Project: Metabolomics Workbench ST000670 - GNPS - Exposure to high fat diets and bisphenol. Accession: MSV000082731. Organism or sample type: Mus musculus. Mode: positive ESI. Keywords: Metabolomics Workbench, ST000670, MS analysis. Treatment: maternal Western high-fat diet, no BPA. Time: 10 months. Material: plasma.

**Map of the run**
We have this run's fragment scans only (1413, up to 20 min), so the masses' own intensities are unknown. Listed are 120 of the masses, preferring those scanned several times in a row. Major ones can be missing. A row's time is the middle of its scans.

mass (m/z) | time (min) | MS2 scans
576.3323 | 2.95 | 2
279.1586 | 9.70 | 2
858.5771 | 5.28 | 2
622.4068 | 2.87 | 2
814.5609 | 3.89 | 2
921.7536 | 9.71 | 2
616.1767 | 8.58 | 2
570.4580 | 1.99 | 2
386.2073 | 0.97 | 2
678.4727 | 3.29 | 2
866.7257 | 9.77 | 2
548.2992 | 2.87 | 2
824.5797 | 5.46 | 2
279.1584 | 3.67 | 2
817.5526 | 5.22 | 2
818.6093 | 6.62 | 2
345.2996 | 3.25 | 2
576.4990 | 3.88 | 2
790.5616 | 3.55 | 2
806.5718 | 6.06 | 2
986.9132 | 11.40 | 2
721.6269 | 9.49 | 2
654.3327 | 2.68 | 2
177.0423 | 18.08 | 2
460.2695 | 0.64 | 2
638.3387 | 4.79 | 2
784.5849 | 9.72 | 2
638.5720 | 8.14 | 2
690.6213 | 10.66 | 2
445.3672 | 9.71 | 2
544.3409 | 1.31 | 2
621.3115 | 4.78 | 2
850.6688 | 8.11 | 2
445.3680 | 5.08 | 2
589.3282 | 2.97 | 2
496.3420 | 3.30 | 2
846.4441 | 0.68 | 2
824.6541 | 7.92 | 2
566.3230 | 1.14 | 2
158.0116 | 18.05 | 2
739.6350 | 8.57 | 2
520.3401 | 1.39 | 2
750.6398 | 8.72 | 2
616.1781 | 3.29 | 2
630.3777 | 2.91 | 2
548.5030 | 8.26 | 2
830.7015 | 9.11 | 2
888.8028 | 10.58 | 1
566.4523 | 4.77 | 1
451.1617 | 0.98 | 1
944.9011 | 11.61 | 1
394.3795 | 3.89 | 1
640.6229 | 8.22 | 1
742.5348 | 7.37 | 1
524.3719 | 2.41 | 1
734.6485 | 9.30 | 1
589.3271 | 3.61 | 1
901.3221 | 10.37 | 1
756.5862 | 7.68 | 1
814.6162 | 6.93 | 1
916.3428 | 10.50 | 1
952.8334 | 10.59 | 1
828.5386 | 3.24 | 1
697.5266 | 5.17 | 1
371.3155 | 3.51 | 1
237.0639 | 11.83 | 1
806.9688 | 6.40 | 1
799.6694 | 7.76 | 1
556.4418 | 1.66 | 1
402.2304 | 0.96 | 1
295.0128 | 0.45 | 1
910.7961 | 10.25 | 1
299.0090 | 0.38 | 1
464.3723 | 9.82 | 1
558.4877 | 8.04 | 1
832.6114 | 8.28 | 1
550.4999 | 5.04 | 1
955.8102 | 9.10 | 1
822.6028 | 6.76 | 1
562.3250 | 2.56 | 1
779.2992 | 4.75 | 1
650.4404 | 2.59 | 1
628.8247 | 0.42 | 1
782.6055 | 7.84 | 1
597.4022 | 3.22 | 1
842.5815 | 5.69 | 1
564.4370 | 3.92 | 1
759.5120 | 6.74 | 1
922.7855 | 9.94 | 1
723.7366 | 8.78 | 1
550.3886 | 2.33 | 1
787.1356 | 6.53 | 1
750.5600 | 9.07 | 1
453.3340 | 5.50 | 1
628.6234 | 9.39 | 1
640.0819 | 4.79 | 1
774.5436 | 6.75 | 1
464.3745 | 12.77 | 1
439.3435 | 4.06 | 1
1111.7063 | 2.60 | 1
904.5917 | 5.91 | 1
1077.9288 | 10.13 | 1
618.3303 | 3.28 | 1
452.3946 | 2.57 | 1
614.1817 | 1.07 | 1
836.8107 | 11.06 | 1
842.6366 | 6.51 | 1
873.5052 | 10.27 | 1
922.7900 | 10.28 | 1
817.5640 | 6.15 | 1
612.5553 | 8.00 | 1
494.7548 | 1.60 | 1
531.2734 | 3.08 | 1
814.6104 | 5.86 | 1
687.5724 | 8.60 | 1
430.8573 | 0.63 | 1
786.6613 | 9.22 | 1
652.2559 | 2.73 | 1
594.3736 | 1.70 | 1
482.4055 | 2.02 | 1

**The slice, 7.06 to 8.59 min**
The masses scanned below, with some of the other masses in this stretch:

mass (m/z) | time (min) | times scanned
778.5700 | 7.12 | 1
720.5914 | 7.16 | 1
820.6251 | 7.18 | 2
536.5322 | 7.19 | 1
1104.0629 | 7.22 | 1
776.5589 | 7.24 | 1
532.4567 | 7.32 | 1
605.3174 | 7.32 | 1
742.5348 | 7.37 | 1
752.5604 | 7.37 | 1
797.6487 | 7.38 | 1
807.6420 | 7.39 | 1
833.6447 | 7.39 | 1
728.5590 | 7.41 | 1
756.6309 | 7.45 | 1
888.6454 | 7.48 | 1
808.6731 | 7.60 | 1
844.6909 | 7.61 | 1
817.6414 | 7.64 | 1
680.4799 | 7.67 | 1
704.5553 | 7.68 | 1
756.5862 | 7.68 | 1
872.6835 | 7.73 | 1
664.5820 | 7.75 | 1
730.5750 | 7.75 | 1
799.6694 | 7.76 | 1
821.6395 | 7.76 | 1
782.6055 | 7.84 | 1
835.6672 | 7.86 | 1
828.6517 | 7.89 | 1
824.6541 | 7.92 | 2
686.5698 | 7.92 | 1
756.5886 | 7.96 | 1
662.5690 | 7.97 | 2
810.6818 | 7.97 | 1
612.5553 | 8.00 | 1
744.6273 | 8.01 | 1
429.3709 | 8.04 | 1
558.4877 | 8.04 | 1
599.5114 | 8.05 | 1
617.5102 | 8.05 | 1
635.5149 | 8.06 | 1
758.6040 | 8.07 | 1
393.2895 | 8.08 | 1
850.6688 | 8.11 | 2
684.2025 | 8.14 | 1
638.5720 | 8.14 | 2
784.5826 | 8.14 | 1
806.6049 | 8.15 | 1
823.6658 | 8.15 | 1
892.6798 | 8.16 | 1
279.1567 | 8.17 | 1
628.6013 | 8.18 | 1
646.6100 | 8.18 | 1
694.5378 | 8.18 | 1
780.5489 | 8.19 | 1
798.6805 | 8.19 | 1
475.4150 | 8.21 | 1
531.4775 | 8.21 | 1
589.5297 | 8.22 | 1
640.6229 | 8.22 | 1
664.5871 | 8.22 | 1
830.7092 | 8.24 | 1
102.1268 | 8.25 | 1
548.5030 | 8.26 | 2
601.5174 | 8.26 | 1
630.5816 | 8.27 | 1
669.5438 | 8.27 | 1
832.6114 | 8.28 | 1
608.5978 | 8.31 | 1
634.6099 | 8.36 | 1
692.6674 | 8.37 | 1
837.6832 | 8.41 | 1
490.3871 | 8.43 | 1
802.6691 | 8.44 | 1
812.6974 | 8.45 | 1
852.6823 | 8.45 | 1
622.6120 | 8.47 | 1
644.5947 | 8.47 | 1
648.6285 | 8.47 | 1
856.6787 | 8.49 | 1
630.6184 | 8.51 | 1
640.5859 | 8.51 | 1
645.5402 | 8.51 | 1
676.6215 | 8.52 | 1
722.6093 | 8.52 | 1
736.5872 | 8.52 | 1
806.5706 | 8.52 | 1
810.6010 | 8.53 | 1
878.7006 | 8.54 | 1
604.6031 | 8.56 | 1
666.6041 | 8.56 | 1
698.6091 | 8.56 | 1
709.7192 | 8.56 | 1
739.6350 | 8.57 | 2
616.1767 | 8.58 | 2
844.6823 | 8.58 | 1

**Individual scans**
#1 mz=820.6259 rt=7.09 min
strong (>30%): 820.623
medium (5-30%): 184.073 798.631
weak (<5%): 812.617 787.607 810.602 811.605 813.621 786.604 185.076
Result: [M+H]+ of PC O-40:6, C48H86NO7P (rule-based lipid annotation).
Peaks: 820.623 precursor; 184.073 C5H15NO4P+

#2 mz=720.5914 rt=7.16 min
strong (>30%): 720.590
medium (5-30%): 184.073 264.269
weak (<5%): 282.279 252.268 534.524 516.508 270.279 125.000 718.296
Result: Lipid: PC O-32:0 (C40H82NO7P, [M+H]+).
Peaks: 720.590 precursor; 534.524 C35H68NO2+; 282.279 C18H36NO+; 264.269 C18H34N+; 252.268 C17H34N+; 184.073 C5H15NO4P+

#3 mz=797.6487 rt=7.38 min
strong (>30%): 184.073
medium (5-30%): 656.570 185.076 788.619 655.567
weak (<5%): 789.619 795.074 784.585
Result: Likely formula C46H89N2O6P ([M+H]+, ion C46H90N2O6P+).
Peaks: 656.570 C39H79NO4P+; 184.073 C5H15NO4P+

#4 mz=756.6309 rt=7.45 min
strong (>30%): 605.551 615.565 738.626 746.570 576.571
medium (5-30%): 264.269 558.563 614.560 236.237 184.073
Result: Likely formula C44H85NO8 ([M+H]+, ion C44H86NO8+). Class: Sphingolipids.
Peaks: 738.626 C44H84NO7+; 615.565 C41H75O3+; 605.551 C39H73O4+; 576.571 C38H74NO2+; 558.563 C38H72NO+; 264.269 C18H34N+; 236.237 C16H30N+

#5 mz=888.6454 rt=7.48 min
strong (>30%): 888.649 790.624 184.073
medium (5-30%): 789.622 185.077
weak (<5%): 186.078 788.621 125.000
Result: Lipid: PC 44:7 (C52H90NO8P, [M+H]+).
Peaks: 888.649 precursor; 184.073 C5H15NO4P+

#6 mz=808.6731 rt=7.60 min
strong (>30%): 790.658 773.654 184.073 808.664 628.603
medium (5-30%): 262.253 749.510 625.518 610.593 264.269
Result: Losses from the precursor: H2O to 790.658, C6H12O6 to 628.603. No formula scored well. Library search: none.

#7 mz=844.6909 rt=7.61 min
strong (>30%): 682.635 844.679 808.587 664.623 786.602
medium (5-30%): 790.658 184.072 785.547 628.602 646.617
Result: Likely formula C48H93NO10 ([M+H]+, ion C48H94NO10+).
Peaks: 844.679 precursor; 790.658 C48H88NO7+; 786.602 C44H84NO10+; 682.635 C42H84NO5+; 664.623 C42H82NO4+; 646.617 C42H80NO3+

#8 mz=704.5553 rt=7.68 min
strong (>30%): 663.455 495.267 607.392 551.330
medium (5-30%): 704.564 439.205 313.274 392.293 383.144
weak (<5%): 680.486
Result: The ion is C39H79NO7P+. Much of the strong signal is not assigned to this ion.

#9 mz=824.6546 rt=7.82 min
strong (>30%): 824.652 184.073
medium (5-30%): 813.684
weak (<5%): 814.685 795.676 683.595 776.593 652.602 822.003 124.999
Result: [M+H]+ of PC O-40:4, C48H90NO7P (rule-based lipid annotation).
Peaks: 824.652 precursor; 184.073 C5H15NO4P+

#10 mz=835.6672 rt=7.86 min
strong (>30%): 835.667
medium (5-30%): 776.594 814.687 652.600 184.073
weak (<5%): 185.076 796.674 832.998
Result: Lipid SM 42:2;O2 (C47H93N2O6P, [M+Na]+); chains and positions are not fixed.
Peaks: 835.667 precursor; 776.594 C44H84NNaO6P+

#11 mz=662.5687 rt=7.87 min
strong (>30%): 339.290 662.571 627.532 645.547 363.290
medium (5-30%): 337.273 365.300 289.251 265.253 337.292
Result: Likely formula C41H72O5 ([M+NH4]+, ion C41H76NO5+). Class: Glycerolipids.
Peaks: 662.571 precursor; 645.547 C41H73O5+; 627.532 C41H71O4+; 363.290 C23H39O3+; 339.290 C21H39O3+; 337.292 C25H37+; 337.273 C21H37O3+; 289.251 C20H33O+; 265.253 C18H33O+

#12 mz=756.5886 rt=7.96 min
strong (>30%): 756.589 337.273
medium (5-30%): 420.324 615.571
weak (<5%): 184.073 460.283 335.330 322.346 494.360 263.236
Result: The ion is C43H83NO7P+. Class: Glycerophospholipids.
Peaks: 756.589 precursor; 615.571 C41H75O3+; 460.283 C23H43NO6P+; 420.324 C22H47NO4P+; 337.273 C21H37O3+; 335.330 C23H43O+; 184.073 C5H15NO4P+

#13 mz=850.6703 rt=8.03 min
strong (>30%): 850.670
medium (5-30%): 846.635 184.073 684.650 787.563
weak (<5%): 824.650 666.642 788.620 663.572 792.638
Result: Level 3: PC O-42:5 | C50H92NO7P | [M+H]+.
Peaks: 850.670 precursor; 824.650 C48H91NO7P+; 666.642 C42H84NO4+; 663.572 C38H80O6P+; 184.073 C5H15NO4P+

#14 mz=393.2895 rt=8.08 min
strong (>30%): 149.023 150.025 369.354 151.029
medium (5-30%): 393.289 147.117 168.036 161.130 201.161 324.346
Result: Low-mass fragments fit 147.117 C11H15+. No formula scored well. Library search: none.

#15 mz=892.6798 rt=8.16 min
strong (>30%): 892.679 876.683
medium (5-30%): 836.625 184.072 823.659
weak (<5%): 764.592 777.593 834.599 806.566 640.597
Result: Best ion formula, uncertain: C52H95NO8P+.

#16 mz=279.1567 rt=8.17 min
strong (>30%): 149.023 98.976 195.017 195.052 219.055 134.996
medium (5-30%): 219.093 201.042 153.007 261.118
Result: Likely formula C16H22O4 ([M+H]+, ion C16H23O4+). Much of the strong signal is not assigned to this ion.

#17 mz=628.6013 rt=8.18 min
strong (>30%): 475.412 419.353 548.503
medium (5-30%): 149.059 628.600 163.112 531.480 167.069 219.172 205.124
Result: Best ion formula, uncertain: C42H78NO2+. Another ion of the same compound would help confirm this. Much of the strong signal is not assigned to this ion.

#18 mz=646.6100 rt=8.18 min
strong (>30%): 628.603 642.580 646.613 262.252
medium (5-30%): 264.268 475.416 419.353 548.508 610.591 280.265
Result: A weak lead: Cer 42:3;O2, C42H79NO3, [M+H]+.
Peaks: 646.613 precursor; 628.603 C42H78NO2+; 610.591 C42H76NO+; 548.508 C35H66NO3+; 475.416 C31H55O3+; 419.353 C27H47O3+; 280.265 C18H34NO+; 264.268 C18H34N+; 262.252 C18H32N+

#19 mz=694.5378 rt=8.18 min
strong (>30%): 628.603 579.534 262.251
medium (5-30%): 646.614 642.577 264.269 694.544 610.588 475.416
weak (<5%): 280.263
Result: Best ion formula, uncertain: C37H77NO8P+. This scan alone may not settle the call. Much of the strong signal is not assigned to this ion.

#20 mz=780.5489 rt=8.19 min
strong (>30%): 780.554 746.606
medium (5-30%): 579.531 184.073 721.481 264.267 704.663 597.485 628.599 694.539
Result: Best ion formula, uncertain: C42H80NNaO8P+. This scan alone may not settle the call.

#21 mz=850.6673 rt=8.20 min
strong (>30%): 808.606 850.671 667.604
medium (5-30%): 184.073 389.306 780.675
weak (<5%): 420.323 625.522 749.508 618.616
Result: Best ion formula, uncertain: C50H93NO7P+. This scan alone may not settle the call.

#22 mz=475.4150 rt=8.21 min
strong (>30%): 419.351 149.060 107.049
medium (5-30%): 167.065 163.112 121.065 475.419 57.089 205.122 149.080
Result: Tentatively octadecyl 3-(3-tert-butyl-4-hydroxyphenyl)propanoate, CCCCCCCCCCCCCCCCCCOC(=O)CCc1ccc(O)c(C(C)(C)C)c1 or a related isomer (C31H54O3, [M+H]+). Class: Fatty Acyls.
Peaks: 475.419 precursor; 419.351 C27H47O3+; 205.122 C13H17O2+; 163.112 C11H15O+; 149.060 C9H9O2+; 121.065 C8H9O+; 107.049 C7H7O+

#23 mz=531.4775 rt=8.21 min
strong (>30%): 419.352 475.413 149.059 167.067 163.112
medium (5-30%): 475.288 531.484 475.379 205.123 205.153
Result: Likely Irganox 1076, CCCCCCCCCCCCCCCCCCOC(=O)CCc1cc(C(C)(C)C)c(O)c(C(C)(C)C)c1 or a close isomer (C35H62O3, [M+H]+). Class: Fatty Acyls.
Peaks: 475.413 C31H55O3+; 419.352 C27H47O3+; 205.123 C13H17O2+; 163.112 C11H15O+; 149.059 C9H9O2+

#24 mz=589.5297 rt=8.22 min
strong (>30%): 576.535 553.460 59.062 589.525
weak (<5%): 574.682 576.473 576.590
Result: The ion is C37H69N2O3+. Another ion of the same compound would help confirm this. Much of the strong signal is not assigned to this ion.

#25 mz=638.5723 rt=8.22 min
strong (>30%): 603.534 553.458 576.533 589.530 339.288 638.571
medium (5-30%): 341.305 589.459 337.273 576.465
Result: The ion is C39H76NO5+.
Peaks: 638.571 precursor; 603.534 C39H71O4+; 576.533 C37H70NO3+; 341.305 C21H41O3+; 339.288 C21H39O3+; 337.273 C21H37O3+

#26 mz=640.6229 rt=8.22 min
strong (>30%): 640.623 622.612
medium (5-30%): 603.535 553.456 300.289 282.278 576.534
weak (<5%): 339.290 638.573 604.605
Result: Likely formula C40H81NO4 ([M+H]+, ion C40H82NO4+). Class: Sphingolipids.
Peaks: 640.623 precursor; 622.612 C40H80NO3+; 604.605 C40H78NO2+; 339.290 C21H39O3+; 300.289 C18H38NO2+; 282.278 C18H36NO+

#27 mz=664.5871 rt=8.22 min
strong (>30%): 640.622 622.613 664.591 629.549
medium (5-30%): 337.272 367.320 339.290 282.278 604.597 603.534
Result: The ion is C41H78NO5+. Much of the strong signal is not assigned to this ion.

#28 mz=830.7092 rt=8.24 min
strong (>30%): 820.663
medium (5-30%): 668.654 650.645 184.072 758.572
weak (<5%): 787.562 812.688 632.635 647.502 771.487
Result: Best ion formula, uncertain: C48H96NO9+.

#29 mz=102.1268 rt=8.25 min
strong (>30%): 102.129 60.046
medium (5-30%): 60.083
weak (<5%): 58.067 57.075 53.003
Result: Best ion formula, uncertain: C6H16N+.

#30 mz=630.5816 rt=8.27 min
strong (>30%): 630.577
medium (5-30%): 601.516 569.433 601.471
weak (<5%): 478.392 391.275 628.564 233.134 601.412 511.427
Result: The ion is C39H77NNaO3+. This scan alone may not settle the call.

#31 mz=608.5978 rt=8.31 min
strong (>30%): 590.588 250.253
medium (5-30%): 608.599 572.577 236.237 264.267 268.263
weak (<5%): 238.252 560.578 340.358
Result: The ion is C39H78NO3+. Class: Sphingolipids.
Peaks: 608.599 precursor; 590.588 C39H76NO2+; 572.577 C39H74NO+; 268.263 C17H34NO+; 264.267 C18H34N+; 250.253 C17H32N+; 236.237 C16H30N+

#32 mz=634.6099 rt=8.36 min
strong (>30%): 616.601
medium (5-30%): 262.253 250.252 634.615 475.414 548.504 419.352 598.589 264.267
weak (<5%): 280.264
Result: The ion is C41H80NO3+.
Peaks: 634.615 precursor; 616.601 C41H78NO2+; 598.589 C41H76NO+; 548.504 C35H66NO3+; 264.267 C18H34N+; 262.253 C18H32N+; 250.252 C17H32N+

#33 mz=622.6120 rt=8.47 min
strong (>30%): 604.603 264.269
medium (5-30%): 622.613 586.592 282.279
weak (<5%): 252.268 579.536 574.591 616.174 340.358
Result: [M+H]+ of Cer 18:1;O2/22:0, C40H79NO3 (rule-based lipid annotation).
Peaks: 622.613 precursor; 604.603 C40H78NO2+; 586.592 C40H76NO+; 282.279 C18H36NO+; 264.269 C18H34N+

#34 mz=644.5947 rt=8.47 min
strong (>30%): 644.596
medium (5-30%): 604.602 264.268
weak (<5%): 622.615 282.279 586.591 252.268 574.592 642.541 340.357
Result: Elutes with scan 33, and together they fit one molecule, C40H79NO3, as [M+H]+ there and [M+Na]+ here. The ion is then C40H79NNaO3+.
Peaks: 644.596 precursor; 282.279 C18H36NO+; 252.268 C17H34N+

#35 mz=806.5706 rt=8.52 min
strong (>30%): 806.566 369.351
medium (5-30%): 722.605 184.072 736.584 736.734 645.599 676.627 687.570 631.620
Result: Lipid: PC 38:6 (C46H80NO8P, [M+H]+).
Peaks: 806.566 precursor; 369.351 C27H45+; 184.072 C5H15NO4P+

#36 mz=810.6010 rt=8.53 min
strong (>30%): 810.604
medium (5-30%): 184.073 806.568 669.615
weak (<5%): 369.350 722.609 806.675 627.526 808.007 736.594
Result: PC 38:4, C46H84NO8P, [M+H]+; phosphatidylcholine by its class-specific fragments.
Peaks: 810.604 precursor; 736.594 C44H83NO5P+; 369.350 C27H45+; 184.073 C5H15NO4P+

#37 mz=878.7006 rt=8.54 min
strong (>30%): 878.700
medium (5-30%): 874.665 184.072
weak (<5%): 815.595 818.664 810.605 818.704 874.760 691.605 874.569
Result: [M+H]+ of PC O-44:5, C52H96NO7P (rule-based lipid annotation).
Peaks: 878.700 precursor; 184.072 C5H15NO4P+

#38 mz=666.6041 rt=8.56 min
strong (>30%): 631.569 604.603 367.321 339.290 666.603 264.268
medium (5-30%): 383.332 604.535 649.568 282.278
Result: The ion is C41H80NO5+. Class: Glycerolipids.
Peaks: 666.603 precursor; 631.569 C41H75O4+; 604.603 C40H78NO2+; 604.535 C38H70NO4+; 367.321 C23H43O3+; 339.290 C21H39O3+; 282.278 C18H36NO+; 264.268 C18H34N+

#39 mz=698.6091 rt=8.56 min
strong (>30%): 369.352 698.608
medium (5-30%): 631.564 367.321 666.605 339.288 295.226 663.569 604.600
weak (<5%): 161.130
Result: Likely formula C45H76O4 ([M+NH4]+, ion C45H80NO4+). Class: Steroids and steroid derivatives.
Peaks: 698.608 precursor; 663.569 C45H75O3+; 631.564 C41H75O4+; 369.352 C27H45+; 367.321 C23H43O3+; 339.288 C21H39O3+; 295.226 C18H31O3+

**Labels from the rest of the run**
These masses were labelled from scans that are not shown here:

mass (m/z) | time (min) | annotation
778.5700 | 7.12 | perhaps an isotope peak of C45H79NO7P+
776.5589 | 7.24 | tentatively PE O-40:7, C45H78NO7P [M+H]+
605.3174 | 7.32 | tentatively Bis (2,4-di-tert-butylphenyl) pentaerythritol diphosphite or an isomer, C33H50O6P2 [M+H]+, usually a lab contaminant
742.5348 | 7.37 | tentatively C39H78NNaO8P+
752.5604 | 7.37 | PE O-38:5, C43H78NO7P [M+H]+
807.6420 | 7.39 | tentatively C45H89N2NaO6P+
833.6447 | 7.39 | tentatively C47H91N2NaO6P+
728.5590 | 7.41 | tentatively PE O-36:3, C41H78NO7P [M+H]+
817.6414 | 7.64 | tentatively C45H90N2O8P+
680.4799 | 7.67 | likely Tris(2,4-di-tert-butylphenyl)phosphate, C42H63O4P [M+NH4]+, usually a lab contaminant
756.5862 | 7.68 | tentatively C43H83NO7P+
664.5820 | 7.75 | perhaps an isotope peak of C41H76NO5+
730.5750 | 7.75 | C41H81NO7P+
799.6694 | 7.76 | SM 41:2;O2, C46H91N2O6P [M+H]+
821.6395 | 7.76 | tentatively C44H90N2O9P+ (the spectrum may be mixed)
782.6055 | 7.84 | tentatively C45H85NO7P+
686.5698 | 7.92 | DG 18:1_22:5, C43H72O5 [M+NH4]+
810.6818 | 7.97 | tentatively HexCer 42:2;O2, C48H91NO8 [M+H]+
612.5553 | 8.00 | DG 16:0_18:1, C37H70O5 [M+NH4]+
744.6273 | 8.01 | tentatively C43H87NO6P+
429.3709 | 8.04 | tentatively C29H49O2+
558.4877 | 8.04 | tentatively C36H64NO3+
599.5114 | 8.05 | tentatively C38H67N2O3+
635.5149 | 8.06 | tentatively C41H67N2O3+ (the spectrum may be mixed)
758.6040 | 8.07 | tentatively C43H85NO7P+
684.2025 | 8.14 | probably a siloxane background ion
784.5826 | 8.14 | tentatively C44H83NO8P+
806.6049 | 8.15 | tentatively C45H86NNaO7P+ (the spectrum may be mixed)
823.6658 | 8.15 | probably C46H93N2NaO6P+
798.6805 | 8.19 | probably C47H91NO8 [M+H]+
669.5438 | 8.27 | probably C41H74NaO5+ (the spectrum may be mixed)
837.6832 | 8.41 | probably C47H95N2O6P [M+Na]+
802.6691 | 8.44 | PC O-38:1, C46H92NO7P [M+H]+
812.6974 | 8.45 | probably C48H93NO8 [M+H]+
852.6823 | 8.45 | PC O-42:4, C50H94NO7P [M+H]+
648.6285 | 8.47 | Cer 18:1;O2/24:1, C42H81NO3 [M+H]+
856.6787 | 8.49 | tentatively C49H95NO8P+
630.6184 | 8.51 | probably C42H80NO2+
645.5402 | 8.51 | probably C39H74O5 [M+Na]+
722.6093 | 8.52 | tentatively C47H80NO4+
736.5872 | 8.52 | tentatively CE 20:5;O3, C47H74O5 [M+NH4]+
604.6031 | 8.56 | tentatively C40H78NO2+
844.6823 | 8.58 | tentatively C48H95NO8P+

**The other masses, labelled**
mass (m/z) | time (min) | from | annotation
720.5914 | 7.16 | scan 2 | PC O-32:0, C40H82NO7P [M+H]+
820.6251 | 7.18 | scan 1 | PC O-40:6, C48H86NO7P [M+H]+
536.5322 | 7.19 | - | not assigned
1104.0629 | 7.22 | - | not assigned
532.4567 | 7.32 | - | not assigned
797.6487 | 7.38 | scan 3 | probably C46H89N2O6P [M+H]+
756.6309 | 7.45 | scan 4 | probably C44H85NO8 [M+H]+
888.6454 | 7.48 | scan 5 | PC 44:7, C52H90NO8P [M+H]+
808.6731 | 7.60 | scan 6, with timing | probably [M+H-2H2O]+ of the molecule that gives 844.6909 (C48H93NO10)
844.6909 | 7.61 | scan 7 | probably C48H93NO10 [M+H]+
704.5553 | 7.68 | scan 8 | probably C39H79NO7P+ (the spectrum may be mixed)
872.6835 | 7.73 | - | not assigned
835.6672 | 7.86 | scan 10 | SM 42:2;O2, C47H93N2O6P [M+Na]+
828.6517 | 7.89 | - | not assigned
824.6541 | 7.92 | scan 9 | PC O-40:4, C48H90NO7P [M+H]+
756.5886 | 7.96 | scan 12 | C43H83NO7P+
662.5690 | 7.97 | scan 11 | probably C41H72O5 [M+NH4]+
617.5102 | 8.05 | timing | probably [M+Na]+ of the molecule that gives 612.5553 (DG 16:0_18:1)
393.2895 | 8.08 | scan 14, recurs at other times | not assigned (perhaps background, or a peak's tail)
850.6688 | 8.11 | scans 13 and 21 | PC O-42:5, C50H92NO7P [M+H]+
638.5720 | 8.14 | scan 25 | C39H76NO5+
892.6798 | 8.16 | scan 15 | tentatively C52H95NO8P+
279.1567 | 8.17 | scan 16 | probably C16H22O4 [M+H]+ (the spectrum may be mixed)
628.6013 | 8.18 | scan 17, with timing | probably [M+H-H2O]+ of the molecule that gives 646.6100 (tentatively Cer 42:3;O2)
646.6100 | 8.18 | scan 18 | tentatively Cer 42:3;O2, C42H79NO3 [M+H]+
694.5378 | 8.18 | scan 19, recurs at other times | tentatively C37H77NO8P+ (the spectrum may be mixed) (perhaps background, or a peak's tail)
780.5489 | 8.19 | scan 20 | tentatively C42H80NNaO8P+
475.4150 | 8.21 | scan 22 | tentatively octadecyl 3-(3-tert-butyl-4-hydroxyphenyl)propanoate or an isomer, C31H54O3 [M+H]+, usually a lab contaminant
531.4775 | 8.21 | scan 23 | likely Irganox 1076 or an isomer, C35H62O3 [M+H]+, usually a lab contaminant
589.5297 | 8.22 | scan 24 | probably C37H69N2O3+ (the spectrum may be mixed)
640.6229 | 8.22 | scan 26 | probably C40H81NO4 [M+H]+
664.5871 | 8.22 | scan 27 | probably C41H78NO5+ (the spectrum may be mixed)
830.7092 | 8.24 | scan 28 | tentatively C48H96NO9+
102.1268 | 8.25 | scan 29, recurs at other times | tentatively C6H16N+ (perhaps background, or a peak's tail)
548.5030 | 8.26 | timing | probably [M+NH4]+ of the molecule that gives 531.4775 (likely Irganox 1076 or an isomer), usually a lab contaminant
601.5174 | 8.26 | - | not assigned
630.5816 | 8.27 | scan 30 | probably C39H77NNaO3+
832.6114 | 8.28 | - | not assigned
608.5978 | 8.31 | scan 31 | C39H78NO3+
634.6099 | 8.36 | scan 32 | C41H80NO3+
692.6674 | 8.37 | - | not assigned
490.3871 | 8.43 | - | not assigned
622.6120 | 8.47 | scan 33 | Cer 18:1;O2/22:0, C40H79NO3 [M+H]+
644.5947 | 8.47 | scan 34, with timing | probably [M+Na]+ of the molecule that gives 622.6120 (Cer 18:1;O2/22:0)
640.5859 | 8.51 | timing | probably [M+NH4]+ of the molecule that gives 645.5402 (C39H74O5)
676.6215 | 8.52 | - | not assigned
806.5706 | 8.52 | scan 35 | PC 38:6, C46H80NO8P [M+H]+
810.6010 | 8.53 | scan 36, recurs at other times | PC 38:4, C46H84NO8P [M+H]+ (perhaps background, or a peak's tail)
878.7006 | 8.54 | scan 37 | PC O-44:5, C52H96NO7P [M+H]+
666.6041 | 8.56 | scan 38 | C41H80NO5+
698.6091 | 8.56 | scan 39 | probably C45H76O4 [M+NH4]+
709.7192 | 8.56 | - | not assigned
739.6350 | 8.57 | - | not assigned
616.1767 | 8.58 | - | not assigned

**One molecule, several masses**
- At 7.61 min, 2 masses probably come from one molecule, C48H93NO10: 844.6909 [M+H]+ and 808.6731 [M+H-2H2O]+.
- At 8.00 min, 2 masses probably come from one molecule, DG 16:0_18:1 (C37H70O5): 612.5553 [M+NH4]+ and 617.5102 [M+Na]+.
- At 8.18 min, 2 masses probably come from one molecule, tentatively Cer 42:3;O2 (C42H79NO3): 646.6100 [M+H]+ and 628.6013 [M+H-H2O]+.
- At 8.21 min, 2 masses probably come from one molecule, likely Irganox 1076 or an isomer (C35H62O3), usually a lab contaminant: 531.4775 [M+H]+ and 548.5030 [M+NH4]+.
- At 8.47 min, 2 masses probably come from one molecule, Cer 18:1;O2/22:0 (C40H79NO3): 622.6120 [M+H]+ and 644.5947 [M+Na]+.
- At 8.51 min, 2 masses probably come from one molecule, C39H74O5: 645.5402 [M+Na]+ and 640.5859 [M+NH4]+.